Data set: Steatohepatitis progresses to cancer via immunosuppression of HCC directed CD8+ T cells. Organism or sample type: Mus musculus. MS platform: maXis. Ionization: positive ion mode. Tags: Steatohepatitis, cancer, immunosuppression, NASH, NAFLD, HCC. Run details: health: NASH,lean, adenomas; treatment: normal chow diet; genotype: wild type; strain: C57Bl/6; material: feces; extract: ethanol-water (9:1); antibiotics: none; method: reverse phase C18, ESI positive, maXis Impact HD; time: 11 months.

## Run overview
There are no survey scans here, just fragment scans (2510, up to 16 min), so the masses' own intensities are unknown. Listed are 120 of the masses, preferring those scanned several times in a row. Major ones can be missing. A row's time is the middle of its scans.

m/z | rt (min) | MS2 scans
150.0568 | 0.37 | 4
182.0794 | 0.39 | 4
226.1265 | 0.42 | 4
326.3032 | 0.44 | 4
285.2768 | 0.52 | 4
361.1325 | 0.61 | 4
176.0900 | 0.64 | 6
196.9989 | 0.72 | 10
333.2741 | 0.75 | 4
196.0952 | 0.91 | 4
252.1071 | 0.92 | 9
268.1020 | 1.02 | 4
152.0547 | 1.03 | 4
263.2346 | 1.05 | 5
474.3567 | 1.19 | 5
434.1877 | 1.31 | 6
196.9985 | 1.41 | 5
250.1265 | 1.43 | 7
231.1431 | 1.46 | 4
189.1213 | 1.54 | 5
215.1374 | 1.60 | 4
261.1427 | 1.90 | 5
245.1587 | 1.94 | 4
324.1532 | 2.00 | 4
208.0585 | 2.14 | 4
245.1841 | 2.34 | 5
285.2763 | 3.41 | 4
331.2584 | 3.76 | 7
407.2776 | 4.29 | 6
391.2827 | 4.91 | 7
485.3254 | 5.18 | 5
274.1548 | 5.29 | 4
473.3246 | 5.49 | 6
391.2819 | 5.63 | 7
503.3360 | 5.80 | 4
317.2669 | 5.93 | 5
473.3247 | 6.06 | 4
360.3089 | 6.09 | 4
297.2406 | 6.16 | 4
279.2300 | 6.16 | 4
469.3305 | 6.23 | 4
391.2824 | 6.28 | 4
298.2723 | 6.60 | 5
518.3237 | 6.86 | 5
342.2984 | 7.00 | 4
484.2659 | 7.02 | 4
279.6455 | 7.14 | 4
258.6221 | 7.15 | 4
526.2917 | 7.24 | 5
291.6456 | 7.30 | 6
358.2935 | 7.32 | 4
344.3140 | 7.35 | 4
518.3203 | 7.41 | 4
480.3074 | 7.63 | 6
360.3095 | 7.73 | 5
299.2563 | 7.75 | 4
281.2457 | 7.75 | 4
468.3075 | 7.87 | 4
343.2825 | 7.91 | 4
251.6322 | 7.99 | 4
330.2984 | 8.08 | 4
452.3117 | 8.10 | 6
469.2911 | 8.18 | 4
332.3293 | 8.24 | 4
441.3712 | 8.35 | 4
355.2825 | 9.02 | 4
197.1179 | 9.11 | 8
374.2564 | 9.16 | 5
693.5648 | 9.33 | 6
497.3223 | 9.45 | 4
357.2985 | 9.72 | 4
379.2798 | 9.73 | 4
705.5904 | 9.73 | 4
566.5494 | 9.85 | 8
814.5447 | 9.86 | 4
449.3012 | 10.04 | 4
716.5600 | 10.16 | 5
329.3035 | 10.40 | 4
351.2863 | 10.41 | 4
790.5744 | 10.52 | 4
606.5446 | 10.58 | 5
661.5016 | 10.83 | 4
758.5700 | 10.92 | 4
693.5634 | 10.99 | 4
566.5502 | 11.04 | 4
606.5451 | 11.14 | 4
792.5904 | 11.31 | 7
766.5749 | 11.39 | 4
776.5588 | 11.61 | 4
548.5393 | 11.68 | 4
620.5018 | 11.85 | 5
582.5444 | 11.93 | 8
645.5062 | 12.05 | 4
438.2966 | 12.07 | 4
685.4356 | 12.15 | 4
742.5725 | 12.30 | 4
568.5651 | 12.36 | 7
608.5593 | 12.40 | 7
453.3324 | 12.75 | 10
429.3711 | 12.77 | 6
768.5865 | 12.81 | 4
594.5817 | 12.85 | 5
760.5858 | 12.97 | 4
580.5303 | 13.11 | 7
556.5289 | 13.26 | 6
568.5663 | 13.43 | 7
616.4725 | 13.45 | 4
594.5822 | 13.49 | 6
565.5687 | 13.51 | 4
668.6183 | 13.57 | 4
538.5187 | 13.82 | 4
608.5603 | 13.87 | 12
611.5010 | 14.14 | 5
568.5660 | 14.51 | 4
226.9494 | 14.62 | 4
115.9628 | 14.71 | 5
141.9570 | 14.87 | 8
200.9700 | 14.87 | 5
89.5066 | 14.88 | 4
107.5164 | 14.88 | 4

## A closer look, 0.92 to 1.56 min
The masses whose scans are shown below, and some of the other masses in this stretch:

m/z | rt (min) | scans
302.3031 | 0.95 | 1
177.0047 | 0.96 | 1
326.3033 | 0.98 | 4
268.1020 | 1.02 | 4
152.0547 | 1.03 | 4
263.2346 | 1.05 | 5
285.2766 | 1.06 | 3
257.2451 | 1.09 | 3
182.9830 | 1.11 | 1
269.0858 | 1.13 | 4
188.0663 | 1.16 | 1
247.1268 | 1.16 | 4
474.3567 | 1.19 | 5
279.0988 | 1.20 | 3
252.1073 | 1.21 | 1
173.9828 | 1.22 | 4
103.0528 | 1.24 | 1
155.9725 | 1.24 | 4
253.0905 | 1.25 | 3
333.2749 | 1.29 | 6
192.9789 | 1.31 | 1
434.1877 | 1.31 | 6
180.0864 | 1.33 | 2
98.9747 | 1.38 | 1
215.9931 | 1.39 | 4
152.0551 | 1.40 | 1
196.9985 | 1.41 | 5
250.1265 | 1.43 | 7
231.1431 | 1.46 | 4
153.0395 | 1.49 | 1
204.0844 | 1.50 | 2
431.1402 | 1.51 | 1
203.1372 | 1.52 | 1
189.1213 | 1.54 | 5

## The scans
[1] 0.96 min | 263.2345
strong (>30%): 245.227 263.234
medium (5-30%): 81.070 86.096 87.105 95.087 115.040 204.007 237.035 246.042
Small ions: 86.096 C5H12N+, 81.070 C6H9+.

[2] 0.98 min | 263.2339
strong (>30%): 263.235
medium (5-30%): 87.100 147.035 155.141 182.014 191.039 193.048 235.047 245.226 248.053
The ion is C18H31O+. Possibly formed in the source.

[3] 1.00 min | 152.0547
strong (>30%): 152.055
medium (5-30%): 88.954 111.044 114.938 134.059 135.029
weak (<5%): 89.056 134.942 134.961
Best ion formula, uncertain: C5H6N5O+. This scan alone may not settle the call.

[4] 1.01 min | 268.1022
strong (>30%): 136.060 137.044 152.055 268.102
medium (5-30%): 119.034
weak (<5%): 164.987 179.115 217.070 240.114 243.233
[M+H]+ of C10H13N5O4, probably Adenosine, Nc1ncnc2c1ncn2C1OC(CO)C(O)C1O. Likely class: Purine nucleosides.
Possible structures for C10H13N5O4 [M+H]+ (probability):
- 84% Adenosine, Nc1ncnc2c1ncn2C1OC(CO)C(O)C1O
- 16% other
Peak formulas, by exact mass:
- 137.044 C5H5N4O+
- 152.055 C5H6N5O+
- 268.102 C10H14N5O4+ (precursor)

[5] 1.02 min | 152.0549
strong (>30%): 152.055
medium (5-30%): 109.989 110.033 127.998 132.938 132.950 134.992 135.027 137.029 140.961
The ion is C5H6N5O+. This scan alone may not settle the call.

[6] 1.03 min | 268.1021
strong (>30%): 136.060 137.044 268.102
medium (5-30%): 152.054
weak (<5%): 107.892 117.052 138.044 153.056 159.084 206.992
Tentatively Adenosine, Nc1ncnc2c1ncn2C1OC(CO)C(O)C1O (C10H13N5O4, [M+H]+). Likely class: Purine nucleosides.
Possible structures for C10H13N5O4 [M+H]+ (probability):
- 62% Adenosine, Nc1ncnc2c1ncn2C1OC(CO)C(O)C1O
- 3% 2'-Deoxyguanosine, N=c1nc(O)c2ncn(C3CC(O)C(CO)O3)c2[nH]1
- 35% other
Peak formulas, by exact mass:
- 136.060 C5H6N5+
- 137.044 C5H5N4O+
- 152.054 C5H6N5O+
- 268.102 C10H14N5O4+ (precursor)

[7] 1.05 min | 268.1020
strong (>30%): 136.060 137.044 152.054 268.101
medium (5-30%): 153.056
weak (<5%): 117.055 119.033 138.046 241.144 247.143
C10H14N5O4+; most likely C10H13N5O4 as [M+H]+. No structure assigned.
Possible structures for C10H13N5O4 [M+H]+ (probability):
- 14% 2'-Deoxyguanosine, N=c1nc(O)c2ncn(C3CC(O)C(CO)O3)c2[nH]1
- 86% other
Peak formulas, by exact mass:
- 136.060 C5H6N5+
- 137.044 C5H5N4O+
- 268.101 C10H14N5O4+ (precursor)

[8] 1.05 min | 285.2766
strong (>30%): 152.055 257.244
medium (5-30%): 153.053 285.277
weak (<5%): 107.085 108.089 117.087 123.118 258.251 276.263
The ion is C18H37O2+. This scan alone may not settle the call. Some main peaks are unassigned, so the spectrum may be mixed.

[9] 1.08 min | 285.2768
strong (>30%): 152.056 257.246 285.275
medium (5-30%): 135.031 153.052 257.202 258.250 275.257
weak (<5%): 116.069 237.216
The ion is C18H37O2+. This scan alone may not settle the call. Some main peaks are unassigned, so the spectrum may be mixed.

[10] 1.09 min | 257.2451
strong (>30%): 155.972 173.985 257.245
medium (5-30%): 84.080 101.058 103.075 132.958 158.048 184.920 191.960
No confident match or formula.

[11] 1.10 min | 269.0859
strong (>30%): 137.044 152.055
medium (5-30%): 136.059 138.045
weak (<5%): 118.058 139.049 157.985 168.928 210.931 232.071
[M+H]+ of C10H12N4O5, probably Inosine, O=c1nc[nH]c2c1ncn2C1OC(CO)C(O)C1O. Likely class: Purine nucleosides.
Possible structures for C10H12N4O5 [M+H]+ (probability):
- 87% Inosine, O=c1nc[nH]c2c1ncn2C1OC(CO)C(O)C1O
- 13% other
Peak formulas, by exact mass:
- 136.059 C4H10NO4+
- 137.044 C5H5N4O+ (piece *n1cnc2c(=O)nc[nH]c21)
- 152.055 C4H10NO5+

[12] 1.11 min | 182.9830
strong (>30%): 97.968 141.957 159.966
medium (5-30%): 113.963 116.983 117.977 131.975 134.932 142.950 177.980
Reads as inorganic or metal-containing ion.

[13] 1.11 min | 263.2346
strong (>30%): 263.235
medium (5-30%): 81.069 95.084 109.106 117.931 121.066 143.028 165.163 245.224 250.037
Best ion formula, uncertain: C18H31O+.

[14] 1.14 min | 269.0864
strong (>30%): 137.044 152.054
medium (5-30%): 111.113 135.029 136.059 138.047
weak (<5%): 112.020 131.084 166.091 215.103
[M+H]+ of C10H12N4O5, probably Inosine, O=c1nc[nH]c2c1ncn2C1OC(CO)C(O)C1O.
Possible structures for C10H12N4O5 [M+H]+ (probability):
- 77% Inosine, O=c1nc[nH]c2c1ncn2C1OC(CO)C(O)C1O
- 4% Allopurinol riboside, OCC1OC(n2ncc3c(O)ncnc32)C(O)C1O
- 19% other
Peak formulas, by exact mass:
- 136.059 C4H10NO4+
- 152.054 C4H10NO5+

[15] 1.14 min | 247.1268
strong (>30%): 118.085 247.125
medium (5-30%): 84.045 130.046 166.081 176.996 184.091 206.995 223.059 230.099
The ion is C10H19N2O5+. This scan alone may not settle the call.

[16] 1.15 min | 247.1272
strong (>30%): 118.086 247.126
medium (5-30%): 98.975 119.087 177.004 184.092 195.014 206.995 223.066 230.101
Best ion formula, uncertain: C10H19N2O5+.

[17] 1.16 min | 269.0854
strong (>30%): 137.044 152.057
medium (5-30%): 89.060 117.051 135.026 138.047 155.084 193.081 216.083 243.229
Best ion formula, uncertain: C10H13N4O5+.
Possible structures for C10H12N4O5 [M+H]+ (probability):
- 14% Allopurinol riboside, OCC1OC(n2ncc3c(O)ncnc32)C(O)C1O
- 8% Inosine, O=c1nc[nH]c2c1ncn2C1OC(CO)C(O)C1O
- 78% other
Peak formulas, by exact mass:
- 89.060 C4H9O2+
- 137.044 C5H5N4O+

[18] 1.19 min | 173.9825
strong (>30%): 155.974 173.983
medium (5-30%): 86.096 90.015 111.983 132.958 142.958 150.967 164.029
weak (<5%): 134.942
Unassigned.

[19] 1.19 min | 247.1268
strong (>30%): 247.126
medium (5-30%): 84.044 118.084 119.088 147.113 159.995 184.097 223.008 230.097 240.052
The ion is C10H19N2O5+. This scan alone may not settle the call.

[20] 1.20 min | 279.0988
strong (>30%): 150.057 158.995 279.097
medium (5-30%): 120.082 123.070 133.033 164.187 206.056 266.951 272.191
The ion is C10H19N2O5S+. This scan alone may not settle the call.

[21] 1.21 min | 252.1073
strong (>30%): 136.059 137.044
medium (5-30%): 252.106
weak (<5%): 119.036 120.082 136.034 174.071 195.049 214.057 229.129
Tentatively Deoxyadenosine, Nc1ncnc2c1ncn2C1CC(O)C(CO)O1 (C10H13N5O3, [M+H]+).
Possible structures for C10H13N5O3 [M+H]+ (probability):
- 58% Deoxyadenosine, Nc1ncnc2c1ncn2C1CC(O)C(CO)O1
- 4% 5'-deoxyadenosine, CC1OC(n2cnc3c(N)ncnc32)C(O)C1O
- 4% cordycepin, Nc1ncnc2c1ncn2C1OC(CO)CC1O
- 34% other
Peak formulas, by exact mass:
- 136.059 C5H6N5+
- 137.044 C5H5N4O+
- 252.106 C10H14N5O3+ (precursor)

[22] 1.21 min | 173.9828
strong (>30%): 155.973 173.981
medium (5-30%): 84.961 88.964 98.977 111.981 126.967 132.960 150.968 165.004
Reads as inorganic or metal-containing ion.

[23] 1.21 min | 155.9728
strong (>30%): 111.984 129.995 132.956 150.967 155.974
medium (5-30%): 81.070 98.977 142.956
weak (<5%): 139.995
Reads as inorganic or metal-containing ion.

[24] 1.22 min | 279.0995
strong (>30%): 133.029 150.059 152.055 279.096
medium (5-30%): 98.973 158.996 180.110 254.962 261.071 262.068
Best ion formula, uncertain: C10H19N2O5S+.

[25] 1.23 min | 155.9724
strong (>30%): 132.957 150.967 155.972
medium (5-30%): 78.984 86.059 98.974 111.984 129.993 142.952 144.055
Reads as inorganic or metal-containing ion.

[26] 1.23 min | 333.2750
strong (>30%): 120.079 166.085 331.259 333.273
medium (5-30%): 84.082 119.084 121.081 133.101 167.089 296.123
Formula candidates: C17H37N2O4+, score 0.09. Small ions: 133.101 C10H13+, 84.082 C5H10N+.

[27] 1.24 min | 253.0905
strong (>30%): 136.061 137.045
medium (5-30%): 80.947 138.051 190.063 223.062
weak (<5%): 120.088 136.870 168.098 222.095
Tentatively Deoxyinosine, O=c1[nH]cnc2c1ncn2C1CC(O)C(CO)O1 (C10H12N4O4, [M+H]+). Likely class: Purine nucleosides.
Possible structures for C10H12N4O4 [M+H]+ (probability):
- 58% Deoxyinosine, O=c1[nH]cnc2c1ncn2C1CC(O)C(CO)O1
- 42% other
Peak formulas, by exact mass:
- 136.061 C4H10NO4+
- 137.045 C5H5N4O+

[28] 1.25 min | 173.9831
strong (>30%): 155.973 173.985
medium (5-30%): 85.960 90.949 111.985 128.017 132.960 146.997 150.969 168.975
Best ion formula, uncertain: C5H4NO4S+. This scan alone may not settle the call.

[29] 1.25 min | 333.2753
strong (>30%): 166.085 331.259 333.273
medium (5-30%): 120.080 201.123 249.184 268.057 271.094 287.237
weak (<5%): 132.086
Formula candidates: C17H37N2O4+, score 0.08.

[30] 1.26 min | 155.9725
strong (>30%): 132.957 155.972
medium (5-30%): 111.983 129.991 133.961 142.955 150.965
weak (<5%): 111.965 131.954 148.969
Reads as inorganic or metal-containing ion.

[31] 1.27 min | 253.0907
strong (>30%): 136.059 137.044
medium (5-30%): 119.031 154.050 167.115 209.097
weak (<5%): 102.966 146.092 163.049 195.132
Tentatively Deoxyinosine, O=c1[nH]cnc2c1ncn2C1CC(O)C(CO)O1 (C10H12N4O4, [M+H]+). Likely class: Purine nucleosides.
Possible structures for C10H12N4O4 [M+H]+ (probability):
- 56% Deoxyinosine, O=c1[nH]cnc2c1ncn2C1CC(O)C(CO)O1
- 44% other
Peak formulas, by exact mass:
- 136.059 C4H10NO4+
- 137.044 C5H5N4O+
- 154.050 C7H8NO3+
- 163.049 C8H7N2O2+

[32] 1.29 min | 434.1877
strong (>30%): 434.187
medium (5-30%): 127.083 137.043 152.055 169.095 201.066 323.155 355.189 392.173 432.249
Mass differences fit C2H2O to 392.173.

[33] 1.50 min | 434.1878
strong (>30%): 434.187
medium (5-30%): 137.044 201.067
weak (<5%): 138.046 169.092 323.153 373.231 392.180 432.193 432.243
Formula candidates: C19H29N3NaO7+, score 0.22.

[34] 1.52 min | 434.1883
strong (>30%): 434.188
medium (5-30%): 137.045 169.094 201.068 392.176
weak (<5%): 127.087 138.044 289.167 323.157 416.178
Formula candidates: C25H28N3O2S+, score 0.48; C21H28N3O7+, score 0.25; C22H26F2N3O4+, score 0.18. Mass differences fit H2O to 416.178, C2H2O to 392.176.

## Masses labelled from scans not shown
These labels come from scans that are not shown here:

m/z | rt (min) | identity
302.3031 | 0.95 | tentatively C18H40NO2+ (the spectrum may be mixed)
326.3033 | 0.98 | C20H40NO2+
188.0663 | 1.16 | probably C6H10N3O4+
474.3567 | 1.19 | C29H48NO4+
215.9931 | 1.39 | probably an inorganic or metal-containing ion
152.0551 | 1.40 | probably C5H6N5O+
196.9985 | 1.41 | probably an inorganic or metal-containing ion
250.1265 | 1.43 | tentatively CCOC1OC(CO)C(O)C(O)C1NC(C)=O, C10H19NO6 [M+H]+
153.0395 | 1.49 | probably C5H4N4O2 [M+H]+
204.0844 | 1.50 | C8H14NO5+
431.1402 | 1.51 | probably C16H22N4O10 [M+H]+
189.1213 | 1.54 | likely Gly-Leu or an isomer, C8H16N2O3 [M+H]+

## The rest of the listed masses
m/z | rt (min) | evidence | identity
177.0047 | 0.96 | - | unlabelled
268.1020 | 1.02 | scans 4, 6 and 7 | likely Adenosine, C10H13N5O4 [M+H]+
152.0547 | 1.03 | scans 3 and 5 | tentatively C5H6N5O+
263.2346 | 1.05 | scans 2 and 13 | probably C18H31O+
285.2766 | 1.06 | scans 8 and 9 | probably C18H37O2+ (the spectrum may be mixed)
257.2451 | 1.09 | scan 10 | unlabelled
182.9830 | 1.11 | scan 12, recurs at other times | probably an inorganic or metal-containing ion (perhaps background, or a peak's tail)
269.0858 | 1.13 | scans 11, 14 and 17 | likely Inosine, C10H12N4O5 [M+H]+
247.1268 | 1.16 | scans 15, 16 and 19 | probably C10H19N2O5+
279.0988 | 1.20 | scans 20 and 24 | probably C10H19N2O5S+
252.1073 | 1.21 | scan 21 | tentatively Deoxyadenosine, C10H13N5O3 [M+H]+
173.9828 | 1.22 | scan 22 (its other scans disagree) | probably an inorganic or metal-containing ion
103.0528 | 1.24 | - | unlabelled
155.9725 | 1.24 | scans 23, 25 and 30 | probably an inorganic or metal-containing ion
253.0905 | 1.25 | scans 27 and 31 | tentatively Deoxyinosine, C10H12N4O4 [M+H]+
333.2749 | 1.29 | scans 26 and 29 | unlabelled
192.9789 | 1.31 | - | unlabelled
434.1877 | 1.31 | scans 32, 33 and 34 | unlabelled
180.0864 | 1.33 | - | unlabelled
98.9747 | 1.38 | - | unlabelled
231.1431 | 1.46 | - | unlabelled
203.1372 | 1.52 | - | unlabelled